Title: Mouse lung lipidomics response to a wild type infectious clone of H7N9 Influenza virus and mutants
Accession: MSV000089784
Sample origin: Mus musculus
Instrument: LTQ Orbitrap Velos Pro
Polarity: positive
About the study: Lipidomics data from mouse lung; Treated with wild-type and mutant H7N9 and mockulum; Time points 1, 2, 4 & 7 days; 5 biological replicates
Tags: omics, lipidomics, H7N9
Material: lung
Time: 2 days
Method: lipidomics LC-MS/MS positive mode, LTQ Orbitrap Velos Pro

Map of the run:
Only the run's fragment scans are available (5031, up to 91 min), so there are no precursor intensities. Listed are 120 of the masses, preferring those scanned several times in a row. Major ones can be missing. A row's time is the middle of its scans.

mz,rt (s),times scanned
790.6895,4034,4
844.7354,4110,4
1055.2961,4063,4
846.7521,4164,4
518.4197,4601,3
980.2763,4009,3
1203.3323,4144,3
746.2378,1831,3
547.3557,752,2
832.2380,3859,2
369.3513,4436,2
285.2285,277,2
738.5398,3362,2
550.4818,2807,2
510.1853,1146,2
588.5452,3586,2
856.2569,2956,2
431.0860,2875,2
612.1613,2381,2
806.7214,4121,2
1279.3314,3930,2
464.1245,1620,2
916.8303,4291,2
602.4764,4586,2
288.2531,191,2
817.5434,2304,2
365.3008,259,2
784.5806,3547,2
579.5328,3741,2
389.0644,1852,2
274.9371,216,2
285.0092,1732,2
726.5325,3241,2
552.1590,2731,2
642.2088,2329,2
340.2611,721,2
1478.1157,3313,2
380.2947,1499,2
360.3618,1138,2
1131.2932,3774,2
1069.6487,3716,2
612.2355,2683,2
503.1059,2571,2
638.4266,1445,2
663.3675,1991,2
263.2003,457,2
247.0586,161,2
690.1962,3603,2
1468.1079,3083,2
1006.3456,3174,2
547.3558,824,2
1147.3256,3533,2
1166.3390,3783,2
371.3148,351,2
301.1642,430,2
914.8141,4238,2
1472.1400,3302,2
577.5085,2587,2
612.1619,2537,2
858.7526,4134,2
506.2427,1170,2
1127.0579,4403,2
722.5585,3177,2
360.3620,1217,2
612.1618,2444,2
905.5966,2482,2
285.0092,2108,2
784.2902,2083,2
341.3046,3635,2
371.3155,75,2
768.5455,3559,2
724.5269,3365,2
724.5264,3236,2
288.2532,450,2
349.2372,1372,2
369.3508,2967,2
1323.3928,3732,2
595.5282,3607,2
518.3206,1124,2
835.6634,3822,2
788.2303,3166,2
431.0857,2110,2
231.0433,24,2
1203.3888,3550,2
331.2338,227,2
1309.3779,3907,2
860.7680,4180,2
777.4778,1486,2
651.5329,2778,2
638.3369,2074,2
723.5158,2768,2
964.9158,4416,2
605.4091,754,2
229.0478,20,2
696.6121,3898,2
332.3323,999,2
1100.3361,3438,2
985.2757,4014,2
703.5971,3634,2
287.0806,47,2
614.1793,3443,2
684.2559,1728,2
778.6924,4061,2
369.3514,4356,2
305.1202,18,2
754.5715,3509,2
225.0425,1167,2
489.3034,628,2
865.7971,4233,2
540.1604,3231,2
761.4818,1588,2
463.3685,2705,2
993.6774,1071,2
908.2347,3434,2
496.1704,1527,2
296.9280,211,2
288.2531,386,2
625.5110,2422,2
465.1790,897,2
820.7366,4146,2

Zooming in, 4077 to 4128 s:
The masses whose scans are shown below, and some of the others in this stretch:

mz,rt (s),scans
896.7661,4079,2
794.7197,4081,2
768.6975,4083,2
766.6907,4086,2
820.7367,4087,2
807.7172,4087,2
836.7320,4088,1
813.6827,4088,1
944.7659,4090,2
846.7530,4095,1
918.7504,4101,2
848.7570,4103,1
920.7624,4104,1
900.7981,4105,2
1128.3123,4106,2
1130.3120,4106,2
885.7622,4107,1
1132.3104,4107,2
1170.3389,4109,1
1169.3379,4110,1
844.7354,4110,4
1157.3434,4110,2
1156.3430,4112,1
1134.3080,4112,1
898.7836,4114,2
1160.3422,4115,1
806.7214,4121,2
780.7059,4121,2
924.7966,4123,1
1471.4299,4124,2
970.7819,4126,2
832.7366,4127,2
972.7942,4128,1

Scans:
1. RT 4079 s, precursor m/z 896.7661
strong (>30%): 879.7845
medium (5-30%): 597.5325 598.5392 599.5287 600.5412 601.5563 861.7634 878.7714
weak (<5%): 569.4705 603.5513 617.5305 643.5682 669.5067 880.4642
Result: Ion formula probably C57H102NO6+. Much of the strong signal is not assigned to this ion.

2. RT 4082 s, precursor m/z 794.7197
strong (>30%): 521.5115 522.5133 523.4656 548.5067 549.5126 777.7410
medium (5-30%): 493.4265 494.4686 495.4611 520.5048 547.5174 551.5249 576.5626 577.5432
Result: Ion formula probably C49H96NO6+.

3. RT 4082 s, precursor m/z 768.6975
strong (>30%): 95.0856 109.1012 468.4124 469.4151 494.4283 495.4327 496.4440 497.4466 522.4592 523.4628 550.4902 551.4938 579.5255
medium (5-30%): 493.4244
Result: Ion formula C47H92NO6+; adduct and structure open. The selected precursor is its M+2 isotope peak.

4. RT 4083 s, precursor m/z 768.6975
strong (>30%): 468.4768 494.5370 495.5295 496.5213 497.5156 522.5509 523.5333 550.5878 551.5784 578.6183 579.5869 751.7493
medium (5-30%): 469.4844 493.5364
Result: Ion formula probably C47H92NO6+. The selected precursor is its M+2 isotope peak.

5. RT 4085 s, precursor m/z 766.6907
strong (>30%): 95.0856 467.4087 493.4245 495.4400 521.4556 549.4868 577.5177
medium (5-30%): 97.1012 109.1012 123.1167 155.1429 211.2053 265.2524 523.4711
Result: triacylglycerol; TG 44:1; C47H88O6; [M+NH4]+.
Fragment ions: 95.0856 C7H11+; 97.1012 C7H13+; 109.1012 C8H13+; 123.1167 C9H15+; 155.1429 C10H19O+; 211.2053 C14H27O+; 265.2524 C18H33O+; 467.4087 C29H55O4+; 493.4245 C31H57O4+; 495.4400 C31H59O4+; 521.4556 C33H61O4+; 523.4711 C33H63O4+; 549.4868 C35H65O4+; 577.5177 C37H69O4+

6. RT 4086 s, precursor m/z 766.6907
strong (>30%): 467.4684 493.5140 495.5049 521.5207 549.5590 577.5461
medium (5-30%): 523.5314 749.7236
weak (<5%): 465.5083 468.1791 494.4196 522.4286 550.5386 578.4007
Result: Ion formula C47H92NO6+; adduct and structure open. A better scan would help confirm this.

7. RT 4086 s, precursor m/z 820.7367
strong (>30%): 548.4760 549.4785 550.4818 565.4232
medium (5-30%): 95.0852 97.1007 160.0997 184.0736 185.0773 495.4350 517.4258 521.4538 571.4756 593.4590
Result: Ion formula C51H98NO6+; adduct and structure open.

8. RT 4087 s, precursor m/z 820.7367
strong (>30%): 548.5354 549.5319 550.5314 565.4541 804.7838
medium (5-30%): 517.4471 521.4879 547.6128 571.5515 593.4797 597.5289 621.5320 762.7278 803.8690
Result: Ion formula C51H98NO6+; adduct and structure open. A better scan would help confirm this.

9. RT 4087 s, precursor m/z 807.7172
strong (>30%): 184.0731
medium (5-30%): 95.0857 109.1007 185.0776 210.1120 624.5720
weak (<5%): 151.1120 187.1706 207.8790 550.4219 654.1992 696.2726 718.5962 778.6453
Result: Low-mass fragments fit 109.1007 C8H13+, 95.0857 C7H11+.

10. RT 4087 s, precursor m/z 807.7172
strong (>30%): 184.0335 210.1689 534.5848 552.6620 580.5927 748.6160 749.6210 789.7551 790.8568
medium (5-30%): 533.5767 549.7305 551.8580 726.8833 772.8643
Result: Ion formula C49H95N2O6+; adduct and structure open. Another ion of the same compound would help confirm this.

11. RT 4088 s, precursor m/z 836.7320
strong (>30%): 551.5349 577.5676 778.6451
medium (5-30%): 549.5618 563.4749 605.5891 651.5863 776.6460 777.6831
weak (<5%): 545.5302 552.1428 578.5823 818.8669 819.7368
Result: Ion formula probably C51H98NO7+. A better scan would help confirm this.

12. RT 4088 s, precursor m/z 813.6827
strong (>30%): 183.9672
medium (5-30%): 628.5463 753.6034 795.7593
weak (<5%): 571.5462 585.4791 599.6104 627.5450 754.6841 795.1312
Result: Ion formula probably C47H94N2O6P+. A better scan would help confirm this.

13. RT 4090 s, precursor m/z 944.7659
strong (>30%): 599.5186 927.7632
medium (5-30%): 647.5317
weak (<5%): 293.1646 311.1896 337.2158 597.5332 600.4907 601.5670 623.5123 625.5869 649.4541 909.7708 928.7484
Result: Ion formula C61H102NO6+; adduct and structure open. Likely class: Glycerolipids. A better scan would help confirm this.
Fragment ions: 599.5186 C43H67O+; 927.7632 C61H101NO5+•

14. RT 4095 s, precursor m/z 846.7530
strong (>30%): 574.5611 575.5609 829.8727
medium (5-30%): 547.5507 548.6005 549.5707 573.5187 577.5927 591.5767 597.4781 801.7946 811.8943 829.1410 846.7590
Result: Ion formula probably C53H100NO6+. A better scan would help confirm this.

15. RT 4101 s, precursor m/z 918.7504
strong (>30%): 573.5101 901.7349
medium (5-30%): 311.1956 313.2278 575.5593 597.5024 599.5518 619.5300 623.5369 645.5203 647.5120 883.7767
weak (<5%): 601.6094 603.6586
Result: Ion formula probably C59H100NO6+.
Fragment ions: 573.5101 C34H69O6+; 597.5024 C43H65O+; 599.5518 C44H71+; 619.5300 C39H71O5+; 623.5369 C42H71O3+

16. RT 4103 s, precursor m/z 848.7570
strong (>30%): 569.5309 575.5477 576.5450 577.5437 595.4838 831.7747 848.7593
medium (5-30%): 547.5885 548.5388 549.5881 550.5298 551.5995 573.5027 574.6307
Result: Ion formula probably C53H100NO6+. The selected precursor is its M+2 isotope peak.

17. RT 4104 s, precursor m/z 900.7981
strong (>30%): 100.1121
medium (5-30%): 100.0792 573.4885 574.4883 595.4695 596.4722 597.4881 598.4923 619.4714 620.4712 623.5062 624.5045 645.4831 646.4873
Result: Ion formula probably C57H106NO6+.

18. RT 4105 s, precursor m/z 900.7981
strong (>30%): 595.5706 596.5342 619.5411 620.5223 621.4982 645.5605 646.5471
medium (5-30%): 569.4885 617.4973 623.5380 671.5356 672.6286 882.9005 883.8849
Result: Ion formula probably C57H106NO6+.

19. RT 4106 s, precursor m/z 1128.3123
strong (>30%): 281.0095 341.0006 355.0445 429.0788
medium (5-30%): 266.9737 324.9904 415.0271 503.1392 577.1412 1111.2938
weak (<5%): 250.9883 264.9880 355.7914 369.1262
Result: Likely siloxane background ion. A better scan would help confirm this.

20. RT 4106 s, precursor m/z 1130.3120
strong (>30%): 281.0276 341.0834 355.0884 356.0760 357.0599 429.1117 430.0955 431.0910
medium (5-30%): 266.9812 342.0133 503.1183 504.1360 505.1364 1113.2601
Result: Likely siloxane background ion. A better scan would help confirm this.

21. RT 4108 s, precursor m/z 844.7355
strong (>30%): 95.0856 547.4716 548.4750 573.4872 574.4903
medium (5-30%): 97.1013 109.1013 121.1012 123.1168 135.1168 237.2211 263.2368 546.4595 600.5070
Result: Level 3: TG 50:4 | C53H94O6 | [M+NH4]+.
Fragment ions: 95.0856 C7H11+; 97.1013 C7H13+; 109.1013 C8H13+; 121.1012 C9H13+; 123.1168 C9H15+; 135.1168 C10H15+; 237.2211 C16H29O+; 263.2368 C18H31O+; 547.4716 C35H63O4+; 573.4872 C37H65O4+

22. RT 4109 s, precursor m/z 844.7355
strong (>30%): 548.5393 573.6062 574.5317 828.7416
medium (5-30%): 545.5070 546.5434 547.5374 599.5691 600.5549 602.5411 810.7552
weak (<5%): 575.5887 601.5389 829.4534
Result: Ion formula probably C53H98NO6+.

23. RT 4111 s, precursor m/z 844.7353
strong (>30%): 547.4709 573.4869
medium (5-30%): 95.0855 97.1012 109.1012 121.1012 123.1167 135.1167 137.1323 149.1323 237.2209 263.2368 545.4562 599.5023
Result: [M+NH4]+ of TG 50:4, C53H94O6 (rule-based lipid annotation).
Fragment ions: 95.0855 C7H11+; 97.1012 C7H13+; 109.1012 C8H13+; 121.1012 C9H13+; 123.1167 C9H15+; 135.1167 C10H15+; 137.1323 C10H17+; 149.1323 C11H17+; 237.2209 C16H29O+; 263.2368 C18H31O+; 545.4562 C35H61O4+; 547.4709 C35H63O4+; 573.4869 C37H65O4+; 599.5023 C39H67O4+

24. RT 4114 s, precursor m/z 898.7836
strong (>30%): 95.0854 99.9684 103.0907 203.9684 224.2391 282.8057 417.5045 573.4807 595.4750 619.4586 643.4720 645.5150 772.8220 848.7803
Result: Ion formula probably C57H104NO6+.

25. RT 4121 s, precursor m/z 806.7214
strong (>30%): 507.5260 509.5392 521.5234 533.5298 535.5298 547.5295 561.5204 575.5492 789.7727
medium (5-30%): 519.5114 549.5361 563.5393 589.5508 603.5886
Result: Ion formula probably C50H96NO6+.

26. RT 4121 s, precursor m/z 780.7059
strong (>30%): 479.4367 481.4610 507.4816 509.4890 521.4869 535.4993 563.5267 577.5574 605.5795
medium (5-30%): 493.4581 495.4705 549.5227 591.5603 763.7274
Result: Ion formula probably C48H94NO6+.

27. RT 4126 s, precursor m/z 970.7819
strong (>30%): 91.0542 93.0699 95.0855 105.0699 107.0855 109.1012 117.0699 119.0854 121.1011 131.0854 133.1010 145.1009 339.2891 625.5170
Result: Ion formula probably C63H104NO6+.
Fragment ions: 91.0542 C7H7+; 93.0699 C7H9+; 95.0855 C7H11+; 105.0699 C8H9+; 107.0855 C8H11+; 109.1012 C8H13+; 117.0699 C9H9+; 119.0854 C9H11+; 121.1011 C9H13+; 131.0854 C10H11+; 133.1010 C10H13+; 145.1009 C11H13+; 339.2891 C21H39O3+; 625.5170 C41H69O4+

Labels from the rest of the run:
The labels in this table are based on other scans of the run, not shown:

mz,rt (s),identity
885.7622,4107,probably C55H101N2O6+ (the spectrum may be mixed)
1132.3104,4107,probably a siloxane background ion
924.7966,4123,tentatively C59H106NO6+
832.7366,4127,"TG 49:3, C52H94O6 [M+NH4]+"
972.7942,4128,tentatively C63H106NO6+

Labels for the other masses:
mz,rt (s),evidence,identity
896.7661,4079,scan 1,tentatively C57H102NO6+ (the spectrum may be mixed)
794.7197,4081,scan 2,tentatively C49H96NO6+
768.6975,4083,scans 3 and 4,perhaps an isotope peak of C47H92NO6+
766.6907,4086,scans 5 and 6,"TG 44:1, C47H88O6 [M+NH4]+"
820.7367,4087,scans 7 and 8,probably C51H98NO6+
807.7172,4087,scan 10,probably C49H95N2O6+
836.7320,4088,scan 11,tentatively C51H98NO7+
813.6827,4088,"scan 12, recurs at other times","tentatively C47H94N2O6P+ (perhaps background, or a peak's tail)"
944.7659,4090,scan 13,probably C61H102NO6+
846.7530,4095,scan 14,tentatively C53H100NO6+
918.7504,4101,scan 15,tentatively C59H100NO6+
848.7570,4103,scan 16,perhaps an isotope peak of C53H100NO6+
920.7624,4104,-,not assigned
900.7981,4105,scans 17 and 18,tentatively C57H106NO6+
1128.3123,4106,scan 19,probably a siloxane background ion
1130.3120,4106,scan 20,probably a siloxane background ion
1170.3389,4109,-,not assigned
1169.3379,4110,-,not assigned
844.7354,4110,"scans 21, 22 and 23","TG 50:4, C53H94O6 [M+NH4]+"
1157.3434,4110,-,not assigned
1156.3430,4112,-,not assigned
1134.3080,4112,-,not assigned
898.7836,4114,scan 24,tentatively C57H104NO6+
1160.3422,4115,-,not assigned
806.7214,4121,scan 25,tentatively C50H96NO6+
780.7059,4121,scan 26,tentatively C48H94NO6+
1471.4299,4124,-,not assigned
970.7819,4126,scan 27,tentatively C63H104NO6+